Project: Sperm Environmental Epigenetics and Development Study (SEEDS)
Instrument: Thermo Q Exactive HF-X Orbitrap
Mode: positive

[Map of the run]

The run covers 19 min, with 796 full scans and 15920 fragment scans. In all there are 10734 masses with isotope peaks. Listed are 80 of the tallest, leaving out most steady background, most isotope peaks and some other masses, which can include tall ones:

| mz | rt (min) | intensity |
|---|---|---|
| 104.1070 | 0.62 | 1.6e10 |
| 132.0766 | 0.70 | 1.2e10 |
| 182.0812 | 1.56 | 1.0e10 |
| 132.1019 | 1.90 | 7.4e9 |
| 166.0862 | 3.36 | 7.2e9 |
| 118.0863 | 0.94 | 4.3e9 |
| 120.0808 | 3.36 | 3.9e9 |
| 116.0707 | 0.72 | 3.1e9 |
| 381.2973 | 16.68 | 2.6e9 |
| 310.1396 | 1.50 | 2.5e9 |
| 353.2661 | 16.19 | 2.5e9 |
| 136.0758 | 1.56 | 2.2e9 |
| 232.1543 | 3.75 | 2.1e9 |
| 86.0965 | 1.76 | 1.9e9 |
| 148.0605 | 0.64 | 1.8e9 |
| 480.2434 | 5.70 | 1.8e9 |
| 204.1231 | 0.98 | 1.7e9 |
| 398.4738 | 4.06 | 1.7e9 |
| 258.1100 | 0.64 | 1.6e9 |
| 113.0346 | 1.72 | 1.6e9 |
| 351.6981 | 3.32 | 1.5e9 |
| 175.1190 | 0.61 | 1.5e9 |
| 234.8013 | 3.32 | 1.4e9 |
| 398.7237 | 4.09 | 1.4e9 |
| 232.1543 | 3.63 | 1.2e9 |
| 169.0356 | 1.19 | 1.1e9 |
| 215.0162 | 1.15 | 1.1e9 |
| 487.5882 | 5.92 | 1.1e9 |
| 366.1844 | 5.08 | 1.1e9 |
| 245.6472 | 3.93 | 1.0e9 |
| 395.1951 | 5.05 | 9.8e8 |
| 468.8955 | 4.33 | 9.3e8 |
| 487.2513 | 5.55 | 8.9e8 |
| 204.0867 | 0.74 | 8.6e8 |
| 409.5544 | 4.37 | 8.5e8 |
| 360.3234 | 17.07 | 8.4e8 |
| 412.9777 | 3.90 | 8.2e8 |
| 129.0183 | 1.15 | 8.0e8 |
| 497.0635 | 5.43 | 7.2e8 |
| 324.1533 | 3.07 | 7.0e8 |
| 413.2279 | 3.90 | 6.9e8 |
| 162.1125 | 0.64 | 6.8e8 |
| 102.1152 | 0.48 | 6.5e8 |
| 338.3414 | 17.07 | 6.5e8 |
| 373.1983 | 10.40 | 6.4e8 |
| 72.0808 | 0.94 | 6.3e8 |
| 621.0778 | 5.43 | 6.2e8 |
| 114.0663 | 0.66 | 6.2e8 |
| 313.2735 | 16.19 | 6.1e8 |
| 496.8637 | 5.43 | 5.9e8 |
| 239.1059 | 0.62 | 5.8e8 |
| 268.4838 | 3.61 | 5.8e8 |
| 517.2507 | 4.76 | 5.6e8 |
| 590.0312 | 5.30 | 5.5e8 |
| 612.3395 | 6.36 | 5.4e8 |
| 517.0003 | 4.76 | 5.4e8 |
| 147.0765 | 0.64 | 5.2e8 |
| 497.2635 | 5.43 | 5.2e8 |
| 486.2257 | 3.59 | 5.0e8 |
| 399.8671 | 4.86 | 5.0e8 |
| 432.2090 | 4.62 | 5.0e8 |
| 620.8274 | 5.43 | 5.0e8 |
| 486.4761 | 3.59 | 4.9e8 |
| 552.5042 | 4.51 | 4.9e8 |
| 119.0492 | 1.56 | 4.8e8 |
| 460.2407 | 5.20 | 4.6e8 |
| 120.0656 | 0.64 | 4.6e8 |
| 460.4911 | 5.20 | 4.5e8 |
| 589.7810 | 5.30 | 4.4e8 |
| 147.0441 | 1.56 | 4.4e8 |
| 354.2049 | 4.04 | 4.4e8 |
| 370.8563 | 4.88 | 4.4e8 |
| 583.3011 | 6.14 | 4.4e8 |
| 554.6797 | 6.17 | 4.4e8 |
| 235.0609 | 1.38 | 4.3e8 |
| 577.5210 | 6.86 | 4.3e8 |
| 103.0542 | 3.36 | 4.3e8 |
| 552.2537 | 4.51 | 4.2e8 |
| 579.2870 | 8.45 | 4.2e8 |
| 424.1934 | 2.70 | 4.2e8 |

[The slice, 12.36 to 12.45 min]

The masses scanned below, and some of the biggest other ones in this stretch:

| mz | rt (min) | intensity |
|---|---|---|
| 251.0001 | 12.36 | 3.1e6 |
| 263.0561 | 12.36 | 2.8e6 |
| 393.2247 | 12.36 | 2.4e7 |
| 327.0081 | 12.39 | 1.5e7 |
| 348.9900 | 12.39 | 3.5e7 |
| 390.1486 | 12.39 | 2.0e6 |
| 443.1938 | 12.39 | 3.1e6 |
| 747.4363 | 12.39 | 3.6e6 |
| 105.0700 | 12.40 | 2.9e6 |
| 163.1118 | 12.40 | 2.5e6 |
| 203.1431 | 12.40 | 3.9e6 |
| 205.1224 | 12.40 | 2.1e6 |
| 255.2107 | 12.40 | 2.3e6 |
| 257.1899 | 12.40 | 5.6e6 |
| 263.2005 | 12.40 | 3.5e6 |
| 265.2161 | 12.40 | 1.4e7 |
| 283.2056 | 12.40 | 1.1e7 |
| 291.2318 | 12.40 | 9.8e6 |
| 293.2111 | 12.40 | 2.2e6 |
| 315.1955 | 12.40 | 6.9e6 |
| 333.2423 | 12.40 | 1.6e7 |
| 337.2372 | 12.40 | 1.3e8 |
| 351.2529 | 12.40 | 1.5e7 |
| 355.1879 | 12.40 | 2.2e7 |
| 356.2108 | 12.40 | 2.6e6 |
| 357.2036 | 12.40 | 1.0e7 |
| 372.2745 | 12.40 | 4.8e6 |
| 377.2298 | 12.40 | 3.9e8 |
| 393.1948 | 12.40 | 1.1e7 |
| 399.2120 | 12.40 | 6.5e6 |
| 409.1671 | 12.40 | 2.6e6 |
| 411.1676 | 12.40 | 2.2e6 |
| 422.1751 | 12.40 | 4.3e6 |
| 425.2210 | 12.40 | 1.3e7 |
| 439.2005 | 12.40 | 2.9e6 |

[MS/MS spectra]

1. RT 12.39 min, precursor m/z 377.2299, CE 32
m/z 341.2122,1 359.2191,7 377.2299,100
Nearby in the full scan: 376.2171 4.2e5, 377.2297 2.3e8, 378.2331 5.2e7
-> Tentatively dinoprost, CCCCCC(O)C=CC1C(O)CC(O)C1CC=CCCCC(=O)O (C20H34O5, [M+Na]+). Confidence 0.68. Class: Fatty Acyls.
Candidates for C20H34O5 [M+Na]+, with the chance of each:
  dinoprost, CCCCCC(O)C=CC1C(O)CC(O)C1CC=CCCCC(=O)O 0.68
  5-F2c-IsoP, CCCCCC=CCC1C(O)CC(O)C1C=CC(O)CCCC(=O)O 0.05
  CCCCCC1C(=O)CC(O)C1C=CC(O)CCCCCCC(=O)O 0.04
  CCC(O)C=CC1C(O)CC(O)C1CC=CCCCCCCC(=O)O 0.04
  something else 0.19
Peak assignments:
  359.2191 = C20H32NaO4+ loss of H2O
  377.2299 = C20H34NaO5+ (precursor)

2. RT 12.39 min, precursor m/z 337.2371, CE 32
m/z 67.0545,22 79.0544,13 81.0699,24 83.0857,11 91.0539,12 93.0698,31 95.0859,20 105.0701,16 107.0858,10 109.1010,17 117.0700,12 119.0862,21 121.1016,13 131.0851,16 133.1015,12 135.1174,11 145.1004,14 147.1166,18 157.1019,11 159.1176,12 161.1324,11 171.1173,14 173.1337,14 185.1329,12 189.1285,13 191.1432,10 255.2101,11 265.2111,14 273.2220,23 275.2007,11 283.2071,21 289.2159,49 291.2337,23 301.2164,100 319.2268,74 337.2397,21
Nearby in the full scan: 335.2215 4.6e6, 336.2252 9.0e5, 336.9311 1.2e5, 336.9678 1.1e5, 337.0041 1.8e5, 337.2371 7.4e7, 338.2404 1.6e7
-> The ion is C20H33O4+. Confidence 1.00.
Peak assignments:
  67.0545 = C5H7+
  79.0544 = C6H7+
  81.0699 = C6H9+
  83.0857 = C6H11+
  91.0539 = C7H7+
  93.0698 = C7H9+
  95.0859 = C7H11+
  105.0701 = C8H9+
  107.0858 = C8H11+
  109.1010 = C8H13+
  117.0700 = C9H9+
  119.0862 = C9H11+
  121.1016 = C9H13+
  131.0851 = C10H11+
  133.1015 = C10H13+
  135.1174 = C10H15+
  145.1004 = C11H13+
  147.1166 = C11H15+
  157.1019 = C12H13+
  159.1176 = C12H15+
  161.1324 = C12H17+
  171.1173 = C13H15+
  185.1329 = C14H17+
  189.1285 = C13H17O+
  191.1432 = C13H19O+
  255.2101 = C19H27+
  273.2220 = C19H29O+ loss of CH2O2 + H2O
  275.2007 = C18H27O2+ loss of C2H6O2
  289.2159 = C19H29O2+ loss of CH4O2
  301.2164 = C20H29O2+ loss of 2 H2O
  319.2268 = C20H31O3+ loss of H2O
  337.2397 = C20H33O4+ (precursor)

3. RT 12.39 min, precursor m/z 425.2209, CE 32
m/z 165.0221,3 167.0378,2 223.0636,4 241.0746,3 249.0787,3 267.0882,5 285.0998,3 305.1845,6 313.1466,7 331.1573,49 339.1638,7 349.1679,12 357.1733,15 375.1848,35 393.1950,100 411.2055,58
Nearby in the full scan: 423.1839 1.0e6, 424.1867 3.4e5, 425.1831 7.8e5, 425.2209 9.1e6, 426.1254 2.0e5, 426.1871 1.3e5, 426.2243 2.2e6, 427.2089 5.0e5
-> Ranked ion formulas (unconfirmed): C19H37O8S+ 0.09. Losses from the precursor: CH4O to 393.1950.

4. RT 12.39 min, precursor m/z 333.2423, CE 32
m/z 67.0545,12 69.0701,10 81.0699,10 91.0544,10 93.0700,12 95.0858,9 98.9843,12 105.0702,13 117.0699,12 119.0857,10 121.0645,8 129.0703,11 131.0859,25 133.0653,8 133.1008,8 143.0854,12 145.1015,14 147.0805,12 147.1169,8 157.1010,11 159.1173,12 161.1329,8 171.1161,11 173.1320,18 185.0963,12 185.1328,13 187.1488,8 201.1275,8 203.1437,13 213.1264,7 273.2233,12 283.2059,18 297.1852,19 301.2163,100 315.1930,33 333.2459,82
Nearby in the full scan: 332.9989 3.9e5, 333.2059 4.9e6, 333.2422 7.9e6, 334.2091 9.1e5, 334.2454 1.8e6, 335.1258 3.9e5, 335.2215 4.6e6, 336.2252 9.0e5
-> Losses from the precursor: CH4O to 301.2163. By mass alone: 173.1320 C13H17+, 161.1329 C12H17+, 159.1173 C12H15+, 157.1010 C12H13+, 147.1169 C11H15+, 145.1015 C11H13+, 143.0854 C11H11+, 133.1008 C10H13+, 131.0859 C10H11+, 129.0703 C10H9+, 121.0645 C8H9O+, 119.0857 C9H11+, 117.0699 C9H9+, 105.0702 C8H9+, 95.0858 C7H11+, 93.0700 C7H9+, 91.0544 C7H7+, 81.0699 C6H9+, 69.0701 C5H9+, 67.0545 C5H7+.

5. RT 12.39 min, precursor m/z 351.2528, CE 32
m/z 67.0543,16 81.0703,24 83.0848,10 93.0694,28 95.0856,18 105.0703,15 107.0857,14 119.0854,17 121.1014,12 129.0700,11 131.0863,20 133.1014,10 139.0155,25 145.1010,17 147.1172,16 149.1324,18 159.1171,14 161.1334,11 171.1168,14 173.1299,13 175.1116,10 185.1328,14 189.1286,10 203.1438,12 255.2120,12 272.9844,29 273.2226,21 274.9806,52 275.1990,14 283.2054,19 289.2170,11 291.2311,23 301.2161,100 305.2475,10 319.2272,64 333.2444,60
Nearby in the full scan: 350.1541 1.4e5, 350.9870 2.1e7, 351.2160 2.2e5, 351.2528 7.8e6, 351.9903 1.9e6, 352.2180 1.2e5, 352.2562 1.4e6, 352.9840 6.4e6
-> The ion is C21H35O4+. Confidence 1.00.
Peak assignments:
  67.0543 = C5H7+
  81.0703 = C6H9+
  83.0848 = C6H11+
  93.0694 = C7H9+
  95.0856 = C7H11+
  105.0703 = C8H9+
  107.0857 = C8H11+
  119.0854 = C9H11+
  121.1014 = C9H13+
  129.0700 = C10H9+
  131.0863 = C10H11+
  133.1014 = C10H13+
  145.1010 = C11H13+
  147.1172 = C11H15+
  149.1324 = C11H17+
  159.1171 = C12H15+
  161.1334 = C12H17+
  171.1168 = C13H15+
  175.1116 = C12H15O+
  185.1328 = C14H17+
  203.1438 = C14H19O+
  283.2054 = C20H27O+
  289.2170 = C19H29O2+ loss of C2H6O2
  291.2311 = C19H31O2+ loss of C2H4O2
  301.2161 = C20H29O2+
  305.2475 = C20H33O2+ loss of CH2O2
  319.2272 = C20H31O3+ loss of CH4O

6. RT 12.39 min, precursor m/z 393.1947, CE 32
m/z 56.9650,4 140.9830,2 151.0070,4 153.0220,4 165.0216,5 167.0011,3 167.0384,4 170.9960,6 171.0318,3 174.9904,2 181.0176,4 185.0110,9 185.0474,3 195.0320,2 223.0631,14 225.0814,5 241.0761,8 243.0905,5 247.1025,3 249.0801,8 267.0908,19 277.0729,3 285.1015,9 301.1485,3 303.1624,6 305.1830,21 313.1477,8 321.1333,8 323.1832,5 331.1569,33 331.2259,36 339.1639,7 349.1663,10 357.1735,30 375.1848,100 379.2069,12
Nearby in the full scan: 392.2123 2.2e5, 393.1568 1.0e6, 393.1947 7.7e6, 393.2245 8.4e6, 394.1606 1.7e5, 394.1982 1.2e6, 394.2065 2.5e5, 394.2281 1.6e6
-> Losses from the precursor: H2O to 375.1848. The spectrum may be mixed.

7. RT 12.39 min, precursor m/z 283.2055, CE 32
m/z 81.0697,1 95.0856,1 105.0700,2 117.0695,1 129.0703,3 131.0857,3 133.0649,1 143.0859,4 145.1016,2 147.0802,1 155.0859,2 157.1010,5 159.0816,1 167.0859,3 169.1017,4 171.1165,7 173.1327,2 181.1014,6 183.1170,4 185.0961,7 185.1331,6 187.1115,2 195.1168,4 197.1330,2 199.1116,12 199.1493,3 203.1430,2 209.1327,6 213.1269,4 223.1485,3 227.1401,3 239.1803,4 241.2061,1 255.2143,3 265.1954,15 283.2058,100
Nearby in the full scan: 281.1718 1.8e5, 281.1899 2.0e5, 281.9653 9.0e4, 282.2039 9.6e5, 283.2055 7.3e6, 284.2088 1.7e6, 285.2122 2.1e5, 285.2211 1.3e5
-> The ion is C20H27O+. Confidence 1.00.
Peak assignments:
  81.0697 = C6H9+
  95.0856 = C7H11+
  105.0700 = C8H9+
  117.0695 = C9H9+
  129.0703 = C10H9+
  131.0857 = C10H11+
  133.0649 = C9H9O+
  143.0859 = C11H11+
  145.1016 = C11H13+
  147.0802 = C10H11O+
  155.0859 = C12H11+
  157.1010 = C12H13+
  167.0859 = C13H11+
  169.1017 = C13H13+
  171.1165 = C13H15+
  173.1327 = C13H17+
  181.1014 = C14H13+
  183.1170 = C14H15+
  185.0961 = C13H13O+ loss of C7H14
  185.1331 = C14H17+ loss of C6H10O
  187.1115 = C13H15O+ loss of C7H12
  195.1168 = C15H15+ loss of C5H12O
  197.1330 = C15H17+ loss of C5H10O
  199.1116 = C14H15O+ loss of C6H12
  199.1493 = C15H19+ loss of C5H8O
  203.1430 = C14H19O+ loss of C6H8
  209.1327 = C16H17+ loss of C4H10O
  213.1269 = C15H17O+ loss of C5H10
  223.1485 = C17H19+ loss of C3H8O
  239.1803 = C18H23+ loss of C2H4O
  265.1954 = C20H25+ loss of H2O
  283.2058 = C20H27O+ (precursor)

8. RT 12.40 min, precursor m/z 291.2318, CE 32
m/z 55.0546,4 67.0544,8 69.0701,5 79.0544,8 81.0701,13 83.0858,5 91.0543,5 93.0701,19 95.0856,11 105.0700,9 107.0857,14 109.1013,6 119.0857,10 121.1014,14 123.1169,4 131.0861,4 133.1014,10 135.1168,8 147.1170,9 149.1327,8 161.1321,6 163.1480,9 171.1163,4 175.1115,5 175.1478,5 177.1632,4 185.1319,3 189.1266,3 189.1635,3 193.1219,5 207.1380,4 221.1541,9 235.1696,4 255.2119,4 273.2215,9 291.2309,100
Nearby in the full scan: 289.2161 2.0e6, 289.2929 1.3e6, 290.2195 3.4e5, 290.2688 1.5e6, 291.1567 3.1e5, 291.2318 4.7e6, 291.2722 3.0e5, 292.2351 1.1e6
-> The ion is C19H31O2+. Confidence 1.00. Class: Fatty Acyls.
Peak assignments:
  55.0546 = C4H7+
  67.0544 = C5H7+
  69.0701 = C5H9+
  79.0544 = C6H7+
  81.0701 = C6H9+
  83.0858 = C6H11+
  91.0543 = C7H7+
  93.0701 = C7H9+
  95.0856 = C7H11+
  105.0700 = C8H9+
  107.0857 = C8H11+
  109.1013 = C8H13+
  119.0857 = C9H11+
  121.1014 = C9H13+
  123.1169 = C9H15+
  131.0861 = C10H11+
  133.1014 = C10H13+
  135.1168 = C10H15+
  147.1170 = C11H15+
  149.1327 = C11H17+
  161.1321 = C12H17+
  163.1480 = C12H19+
  175.1115 = C12H15O+
  175.1478 = C13H19+
  177.1632 = C13H21+
  189.1266 = C13H17O+
  189.1635 = C14H21+
  193.1219 = C12H17O2+ loss of C7H14
  207.1380 = C13H19O2+ loss of C6H12
  221.1541 = C14H21O2+ loss of C5H10
  235.1696 = C15H23O2+ loss of C4H8
  255.2119 = C19H27+ loss of 2 H2O
  273.2215 = C19H29O+ loss of H2O
  291.2309 = C19H31O2+ (precursor)

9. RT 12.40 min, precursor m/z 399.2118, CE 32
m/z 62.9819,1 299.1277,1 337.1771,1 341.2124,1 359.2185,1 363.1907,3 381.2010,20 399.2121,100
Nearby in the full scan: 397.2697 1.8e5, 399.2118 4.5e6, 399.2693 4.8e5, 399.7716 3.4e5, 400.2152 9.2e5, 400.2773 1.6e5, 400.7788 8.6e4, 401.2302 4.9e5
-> Comes out with scan 1, and the two masses fit one molecule, C20H34O5, as [M+Na]+ there and [M+2Na-H]+ here. Without that clue: Losses from the precursor: H2O to 381.2010, 2 H2O to 363.1907.

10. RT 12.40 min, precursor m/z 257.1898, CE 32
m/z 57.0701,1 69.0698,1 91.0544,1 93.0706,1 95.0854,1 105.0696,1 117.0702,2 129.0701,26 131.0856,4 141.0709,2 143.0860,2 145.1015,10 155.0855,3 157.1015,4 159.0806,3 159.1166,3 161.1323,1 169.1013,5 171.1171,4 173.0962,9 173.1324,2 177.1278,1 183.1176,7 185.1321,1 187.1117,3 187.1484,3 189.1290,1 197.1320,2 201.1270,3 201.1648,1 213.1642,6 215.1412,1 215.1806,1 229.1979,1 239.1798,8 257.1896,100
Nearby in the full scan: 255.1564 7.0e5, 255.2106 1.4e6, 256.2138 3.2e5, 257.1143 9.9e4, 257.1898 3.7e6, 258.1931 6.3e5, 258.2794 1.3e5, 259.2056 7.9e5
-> The ion is C18H25O+. Confidence 1.00.
Peak assignments:
  117.0702 = C9H9+
  129.0701 = C10H9+
  131.0856 = C10H11+
  141.0709 = C11H9+
  143.0860 = C11H11+
  145.1015 = C11H13+
  155.0855 = C12H11+
  157.1015 = C12H13+
  159.0806 = C11H11O+ loss of C7H14
  159.1166 = C12H15+ loss of C6H10O
  169.1013 = C13H13+ loss of C5H12O
  171.1171 = C13H15+ loss of C5H10O
  173.0962 = C12H13O+ loss of C6H12
  173.1324 = C13H17+ loss of C5H8O
  183.1176 = C14H15+ loss of C4H10O
  187.1117 = C13H15O+ loss of C5H10
  187.1484 = C14H19+ loss of C4H6O
  197.1320 = C15H17+ loss of C3H8O
  201.1270 = C14H17O+ loss of C4H8
  213.1642 = C16H21+ loss of C2H4O
  239.1798 = C18H23+ loss of H2O
  257.1896 = C18H25O+ (precursor)

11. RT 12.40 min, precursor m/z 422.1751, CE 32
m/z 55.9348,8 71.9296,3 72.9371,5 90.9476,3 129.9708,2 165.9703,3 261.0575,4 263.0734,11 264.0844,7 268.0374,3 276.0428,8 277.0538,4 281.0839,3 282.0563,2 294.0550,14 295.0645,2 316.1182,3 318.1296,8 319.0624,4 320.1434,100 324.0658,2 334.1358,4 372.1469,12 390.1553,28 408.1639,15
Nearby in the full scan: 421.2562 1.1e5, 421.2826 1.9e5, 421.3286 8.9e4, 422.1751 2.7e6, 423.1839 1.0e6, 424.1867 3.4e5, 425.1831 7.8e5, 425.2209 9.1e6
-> Reads as iron adduct ion (FeC16H35N4O3Cl+). Confidence 0.69.

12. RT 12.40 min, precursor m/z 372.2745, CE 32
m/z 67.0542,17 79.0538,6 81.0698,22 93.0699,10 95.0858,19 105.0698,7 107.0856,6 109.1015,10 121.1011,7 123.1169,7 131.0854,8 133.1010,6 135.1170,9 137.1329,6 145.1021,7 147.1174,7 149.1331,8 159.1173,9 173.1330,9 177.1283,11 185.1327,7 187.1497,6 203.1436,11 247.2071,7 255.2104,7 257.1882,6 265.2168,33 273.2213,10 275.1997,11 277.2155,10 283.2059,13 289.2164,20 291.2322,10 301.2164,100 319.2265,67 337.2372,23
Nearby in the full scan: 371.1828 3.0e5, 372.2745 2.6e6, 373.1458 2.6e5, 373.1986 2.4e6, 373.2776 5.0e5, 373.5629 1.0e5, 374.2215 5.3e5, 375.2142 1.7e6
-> Elutes with scan 1, and the two masses fit one molecule, C20H34O5, as [M+Na]+ there and [M+NH4]+ here. That would make the ion C20H38NO5+.
Peak assignments:
  67.0542 = C5H7+
  79.0538 = C6H7+
  81.0698 = C6H9+
  93.0699 = C7H9+
  95.0858 = C7H11+
  105.0698 = C8H9+
  107.0856 = C8H11+
  109.1015 = C8H13+
  121.1011 = C9H13+
  123.1169 = C9H15+
  131.0854 = C10H11+
  133.1010 = C10H13+
  135.1170 = C10H15+
  137.1329 = C10H17+
  145.1021 = C11H13+
  147.1174 = C11H15+
  149.1331 = C11H17+
  159.1173 = C12H15+
  173.1330 = C13H17+
  177.1283 = C12H17O+
  185.1327 = C14H17+
  203.1436 = C14H19O+
  255.2104 = C19H27+
  265.2168 = C17H29O2+
  273.2213 = C19H29O+
  277.2155 = C18H29O2+
  283.2059 = C20H27O+
  289.2164 = C19H29O2+
  291.2322 = C19H31O2+
  301.2164 = C20H29O2+
  319.2265 = C20H31O3+ loss of 2 H2O + NH3
  337.2372 = C20H33O4+ loss of H2O + NH3

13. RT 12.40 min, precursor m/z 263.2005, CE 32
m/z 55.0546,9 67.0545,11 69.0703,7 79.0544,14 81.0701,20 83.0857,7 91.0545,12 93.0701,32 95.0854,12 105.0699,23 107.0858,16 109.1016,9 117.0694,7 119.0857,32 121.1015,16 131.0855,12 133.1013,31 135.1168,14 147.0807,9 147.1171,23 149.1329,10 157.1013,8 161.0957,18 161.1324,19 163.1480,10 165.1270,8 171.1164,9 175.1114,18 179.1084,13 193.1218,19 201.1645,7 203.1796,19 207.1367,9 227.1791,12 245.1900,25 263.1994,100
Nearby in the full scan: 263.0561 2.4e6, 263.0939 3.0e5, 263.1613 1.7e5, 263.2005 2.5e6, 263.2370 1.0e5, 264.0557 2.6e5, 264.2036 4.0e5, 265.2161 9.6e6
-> The ion is C17H27O2+. Confidence 1.00.
Peak assignments:
  55.0546 = C4H7+
  67.0545 = C5H7+
  69.0703 = C5H9+
  79.0544 = C6H7+
  81.0701 = C6H9+
  83.0857 = C6H11+
  91.0545 = C7H7+
  93.0701 = C7H9+
  95.0854 = C7H11+
  105.0699 = C8H9+
  107.0858 = C8H11+
  109.1016 = C8H13+
  117.0694 = C9H9+
  119.0857 = C9H11+
  121.1015 = C9H13+
  131.0855 = C10H11+
  133.1013 = C10H13+
  135.1168 = C10H15+
  147.0807 = C10H11O+
  147.1171 = C11H15+
  149.1329 = C11H17+
  161.0957 = C11H13O+
  161.1324 = C12H17+
  163.1480 = C12H19+
  165.1270 = C11H17O+ loss of C6H10O
  175.1114 = C12H15O+ loss of C5H12O
  193.1218 = C12H17O2+ loss of C5H10
  201.1645 = C15H21+ loss of C2H6O2
  203.1796 = C15H23+ loss of C2H4O2
  227.1791 = C17H23+ loss of 2 H2O
  245.1900 = C17H25O+ loss of H2O
  263.1994 = C17H27O2+ (precursor)

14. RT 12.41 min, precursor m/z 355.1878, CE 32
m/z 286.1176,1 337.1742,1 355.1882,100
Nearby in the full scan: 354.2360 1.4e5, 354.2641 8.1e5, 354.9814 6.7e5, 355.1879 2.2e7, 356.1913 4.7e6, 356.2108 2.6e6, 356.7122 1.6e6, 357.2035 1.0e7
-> Best ion formula, uncertain: C20H28NaO4+. This scan alone may not settle the call.

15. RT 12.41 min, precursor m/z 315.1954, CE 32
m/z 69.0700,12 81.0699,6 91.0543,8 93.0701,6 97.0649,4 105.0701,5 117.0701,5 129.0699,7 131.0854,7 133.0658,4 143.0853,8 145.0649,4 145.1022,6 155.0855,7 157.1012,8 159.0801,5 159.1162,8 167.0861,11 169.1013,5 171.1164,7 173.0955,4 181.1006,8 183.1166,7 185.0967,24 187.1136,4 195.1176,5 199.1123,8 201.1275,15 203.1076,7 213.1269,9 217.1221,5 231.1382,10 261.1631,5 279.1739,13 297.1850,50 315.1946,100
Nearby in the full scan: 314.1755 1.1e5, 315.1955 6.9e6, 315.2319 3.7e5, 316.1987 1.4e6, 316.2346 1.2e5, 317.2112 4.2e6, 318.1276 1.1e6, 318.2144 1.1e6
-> The ion is C20H27O3+. Possibly formed in the source. Confidence 1.00.
Peak assignments:
  69.0700 = C5H9+
  81.0699 = C6H9+
  91.0543 = C7H7+
  93.0701 = C7H9+
  97.0649 = C6H9O+
  105.0701 = C8H9+
  117.0701 = C9H9+
  129.0699 = C10H9+
  131.0854 = C10H11+
  133.0658 = C9H9O+
  143.0853 = C11H11+
  145.0649 = C10H9O+
  145.1022 = C11H13+
  155.0855 = C12H11+
  157.1012 = C12H13+
  159.0801 = C11H11O+
  159.1162 = C12H15+
  167.0861 = C13H11+
  169.1013 = C13H13+
  171.1164 = C13H15+
  173.0955 = C12H13O+
  181.1006 = C14H13+
  183.1166 = C14H15+
  185.0967 = C13H13O+
  195.1176 = C15H15+
  199.1123 = C14H15O+
  201.1275 = C14H17O+
  203.1076 = C13H15O2+
  213.1269 = C15H17O+
  217.1221 = C14H17O2+ loss of C6H10O
  231.1382 = C15H19O2+ loss of C5H8O
  261.1631 = C20H21+ loss of 3 H2O
  279.1739 = C20H23O+ loss of 2 H2O
  297.1850 = C20H25O2+ loss of H2O
  315.1946 = C20H27O3+ (precursor)

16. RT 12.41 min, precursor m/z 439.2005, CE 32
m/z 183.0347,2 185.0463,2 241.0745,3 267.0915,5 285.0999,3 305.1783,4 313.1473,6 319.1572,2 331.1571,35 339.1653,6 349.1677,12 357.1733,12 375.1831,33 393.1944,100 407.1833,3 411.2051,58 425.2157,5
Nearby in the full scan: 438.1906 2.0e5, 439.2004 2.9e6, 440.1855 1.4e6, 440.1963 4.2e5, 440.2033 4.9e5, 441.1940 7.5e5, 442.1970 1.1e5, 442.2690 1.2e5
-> Ranked ion formulas (unconfirmed): C19H35O9S+ 0.11. Losses from the precursor: CO to 411.2051, CH2O2 to 393.1944.

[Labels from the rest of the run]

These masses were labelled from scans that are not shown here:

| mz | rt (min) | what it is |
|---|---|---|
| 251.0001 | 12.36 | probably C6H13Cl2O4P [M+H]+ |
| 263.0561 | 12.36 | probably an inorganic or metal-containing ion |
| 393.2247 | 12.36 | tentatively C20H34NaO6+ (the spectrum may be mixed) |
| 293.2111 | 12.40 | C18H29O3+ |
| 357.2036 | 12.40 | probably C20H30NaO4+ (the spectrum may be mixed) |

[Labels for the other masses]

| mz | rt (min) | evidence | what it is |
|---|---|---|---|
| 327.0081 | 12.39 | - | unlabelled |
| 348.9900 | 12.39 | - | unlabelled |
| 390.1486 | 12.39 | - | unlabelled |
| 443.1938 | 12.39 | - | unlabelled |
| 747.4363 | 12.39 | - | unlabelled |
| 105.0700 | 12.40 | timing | probably an in-source fragment of the molecule that gives 337.2372 (C20H33O4+) |
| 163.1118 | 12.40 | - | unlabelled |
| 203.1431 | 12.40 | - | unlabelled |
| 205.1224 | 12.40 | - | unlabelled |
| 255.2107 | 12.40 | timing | probably an in-source fragment of the molecule that gives 337.2372 (C20H33O4+) |
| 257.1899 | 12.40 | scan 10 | C18H25O+ |
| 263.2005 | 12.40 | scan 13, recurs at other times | C17H27O2+ (perhaps background, or a peak's tail) |
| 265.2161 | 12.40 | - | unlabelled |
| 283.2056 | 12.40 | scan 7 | C20H27O+ |
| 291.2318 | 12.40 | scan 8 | C19H31O2+ |
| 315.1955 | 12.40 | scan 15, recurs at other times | C20H27O3+ (perhaps background, or a peak's tail) |
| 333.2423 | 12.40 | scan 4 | unlabelled |
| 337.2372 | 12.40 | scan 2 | C20H33O4+ |
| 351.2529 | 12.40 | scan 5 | C21H35O4+ |
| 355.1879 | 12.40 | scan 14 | tentatively C20H28NaO4+ |
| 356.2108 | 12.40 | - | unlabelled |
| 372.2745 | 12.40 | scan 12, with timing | probably [M+NH4]+ of the molecule that gives 377.2298 (tentatively dinoprost) |
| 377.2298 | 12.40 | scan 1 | tentatively dinoprost, C20H34O5 [M+Na]+ |
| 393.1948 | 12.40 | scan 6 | unlabelled |
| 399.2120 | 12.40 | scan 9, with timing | probably [M+2Na-H]+ of the molecule that gives 377.2298 (tentatively dinoprost) |
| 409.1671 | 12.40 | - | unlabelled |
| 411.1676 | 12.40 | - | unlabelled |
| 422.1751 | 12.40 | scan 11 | probably an iron adduct ion |
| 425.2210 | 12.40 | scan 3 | unlabelled |
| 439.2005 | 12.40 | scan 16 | unlabelled |

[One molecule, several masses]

- At 12.40 min, 3 masses probably come from one molecule, tentatively dinoprost (C20H34O5): 377.2298 [M+Na]+, 372.2745 [M+NH4]+ and 399.2120 [M+2Na-H]+.